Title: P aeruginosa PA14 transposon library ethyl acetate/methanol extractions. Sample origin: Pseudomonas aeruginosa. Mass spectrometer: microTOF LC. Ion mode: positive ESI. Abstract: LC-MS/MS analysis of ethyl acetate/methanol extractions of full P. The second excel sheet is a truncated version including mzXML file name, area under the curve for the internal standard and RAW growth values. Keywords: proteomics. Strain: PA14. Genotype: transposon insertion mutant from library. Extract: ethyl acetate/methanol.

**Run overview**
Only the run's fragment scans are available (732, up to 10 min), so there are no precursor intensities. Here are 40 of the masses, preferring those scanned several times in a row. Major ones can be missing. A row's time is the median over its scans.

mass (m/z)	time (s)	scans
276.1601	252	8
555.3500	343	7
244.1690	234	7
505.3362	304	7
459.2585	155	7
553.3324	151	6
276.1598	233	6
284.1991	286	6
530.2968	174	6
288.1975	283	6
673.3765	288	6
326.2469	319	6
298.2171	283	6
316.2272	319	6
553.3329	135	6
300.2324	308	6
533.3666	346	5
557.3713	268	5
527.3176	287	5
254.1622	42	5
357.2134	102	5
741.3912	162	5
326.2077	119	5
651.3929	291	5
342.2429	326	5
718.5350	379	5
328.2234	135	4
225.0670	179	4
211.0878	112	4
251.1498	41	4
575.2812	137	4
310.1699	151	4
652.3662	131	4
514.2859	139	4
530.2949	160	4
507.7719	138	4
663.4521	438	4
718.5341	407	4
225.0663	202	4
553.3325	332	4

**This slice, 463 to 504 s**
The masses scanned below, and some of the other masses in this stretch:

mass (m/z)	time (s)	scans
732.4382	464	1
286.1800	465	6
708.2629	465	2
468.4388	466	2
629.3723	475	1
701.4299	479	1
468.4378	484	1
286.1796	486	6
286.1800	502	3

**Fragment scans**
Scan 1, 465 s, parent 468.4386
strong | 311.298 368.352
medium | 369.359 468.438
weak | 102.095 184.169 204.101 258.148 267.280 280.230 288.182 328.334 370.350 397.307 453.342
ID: [M+H]+ of C29H57NO3; probably CCCCCCCCCCCCCCCCCC(=O)OCCN1C(C)(C)CC(O)CC1(C)C or a near isomer.
Fragment ions:
- 184.169: C11H22NO+
- 311.298: C20H39O2+
- 368.352: C23H46NO2+
- 370.350: C26H44N+
- 468.438: C29H58NO3+ precursor

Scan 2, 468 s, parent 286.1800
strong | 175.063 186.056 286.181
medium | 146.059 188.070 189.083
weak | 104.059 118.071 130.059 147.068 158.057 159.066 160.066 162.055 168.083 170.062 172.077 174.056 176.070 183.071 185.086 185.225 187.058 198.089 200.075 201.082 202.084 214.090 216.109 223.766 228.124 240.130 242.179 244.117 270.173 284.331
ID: Reads as calcium adduct ion (CaC15H29NNa+).

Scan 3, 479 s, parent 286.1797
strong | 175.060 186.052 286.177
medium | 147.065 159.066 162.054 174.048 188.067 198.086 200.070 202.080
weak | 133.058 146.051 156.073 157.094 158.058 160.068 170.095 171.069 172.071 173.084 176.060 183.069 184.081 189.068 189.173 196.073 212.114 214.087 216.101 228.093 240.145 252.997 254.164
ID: Tentative composition C18H24NO2+. Some main peaks are unassigned, so the spectrum may be mixed.

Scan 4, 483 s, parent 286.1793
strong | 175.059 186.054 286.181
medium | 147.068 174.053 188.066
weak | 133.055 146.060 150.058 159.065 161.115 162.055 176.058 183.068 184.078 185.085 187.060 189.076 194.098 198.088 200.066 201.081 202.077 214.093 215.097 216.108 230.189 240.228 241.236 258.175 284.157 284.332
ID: Ion C18H24NO2+, likely [M+H]+ of C18H23NO2; structure open.

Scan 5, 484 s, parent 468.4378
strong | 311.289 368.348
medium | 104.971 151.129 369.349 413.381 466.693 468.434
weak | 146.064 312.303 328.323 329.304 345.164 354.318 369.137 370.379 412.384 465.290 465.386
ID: Tentative composition C29H58NO3+. A better scan would help confirm this.

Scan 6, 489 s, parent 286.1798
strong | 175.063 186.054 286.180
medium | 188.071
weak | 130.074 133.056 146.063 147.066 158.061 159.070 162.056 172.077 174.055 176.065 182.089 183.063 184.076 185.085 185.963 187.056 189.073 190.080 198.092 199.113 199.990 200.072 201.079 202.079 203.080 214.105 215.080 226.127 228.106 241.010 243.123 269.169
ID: Reads as calcium adduct ion (CaC15H29NNa+).

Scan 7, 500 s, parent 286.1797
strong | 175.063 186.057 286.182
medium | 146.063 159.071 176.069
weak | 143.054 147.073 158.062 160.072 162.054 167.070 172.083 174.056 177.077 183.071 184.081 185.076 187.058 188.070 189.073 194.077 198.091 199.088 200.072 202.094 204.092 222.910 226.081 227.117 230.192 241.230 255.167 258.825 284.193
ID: Tentative composition C18H24NO2+. A better scan would help confirm this.

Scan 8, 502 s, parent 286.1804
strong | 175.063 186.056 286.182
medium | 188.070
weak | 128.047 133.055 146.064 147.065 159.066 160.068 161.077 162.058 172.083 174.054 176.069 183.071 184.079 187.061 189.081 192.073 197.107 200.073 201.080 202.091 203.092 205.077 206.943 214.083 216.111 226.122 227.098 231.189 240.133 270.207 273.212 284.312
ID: Ion C18H24NO2+, likely [M+H]+ of C18H23NO2; structure open.
Candidates for C18H23NO2 [M+H]+, with the chance of each:
- 1-hydroxy-2-(non-1-en-1-yl)quinolin-4-one, CCCCCCCC=Cc1cc(=O)c2ccccc2n1O 0.31
- 1-hydroxy-2-[(E)-non-2-enyl]quinolin-4-one, CCCCCCC=CCc1cc(=O)c2ccccc2n1O 0.05
- 2-octan-2-ylquinoline-4-carboxylic acid, CCCCCCC(C)c1cc(C(=O)O)c2ccccc2n1 0.03
- other 0.61
Fragment ions:
- 174.054: C10H8NO2+
- 186.056: C11H8NO2+
- 188.070: C11H10NO2+ (C7H14 lost)
- 200.073: C12H10NO2+ (C6H14 lost)
- 226.122: C15H16NO+ (C3H8O lost)
- 286.182: C18H24NO2+ precursor

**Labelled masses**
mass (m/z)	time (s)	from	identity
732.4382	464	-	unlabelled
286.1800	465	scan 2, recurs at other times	probably a calcium adduct ion (perhaps background, or a peak's tail)
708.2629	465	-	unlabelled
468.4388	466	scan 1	likely CCCCCCCCCCCCCCCCCC(=O)OCCN1C(C)(C)CC(O)CC1(C)C or an isomer, C29H57NO3 [M+H]+, usually a lab contaminant
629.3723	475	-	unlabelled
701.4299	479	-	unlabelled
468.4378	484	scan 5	tentatively C29H58NO3+
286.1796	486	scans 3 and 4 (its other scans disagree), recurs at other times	probably C18H23NO2 [M+H]+ (perhaps background, or a peak's tail)
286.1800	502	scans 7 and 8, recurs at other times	probably C18H23NO2 [M+H]+ (perhaps background, or a peak's tail)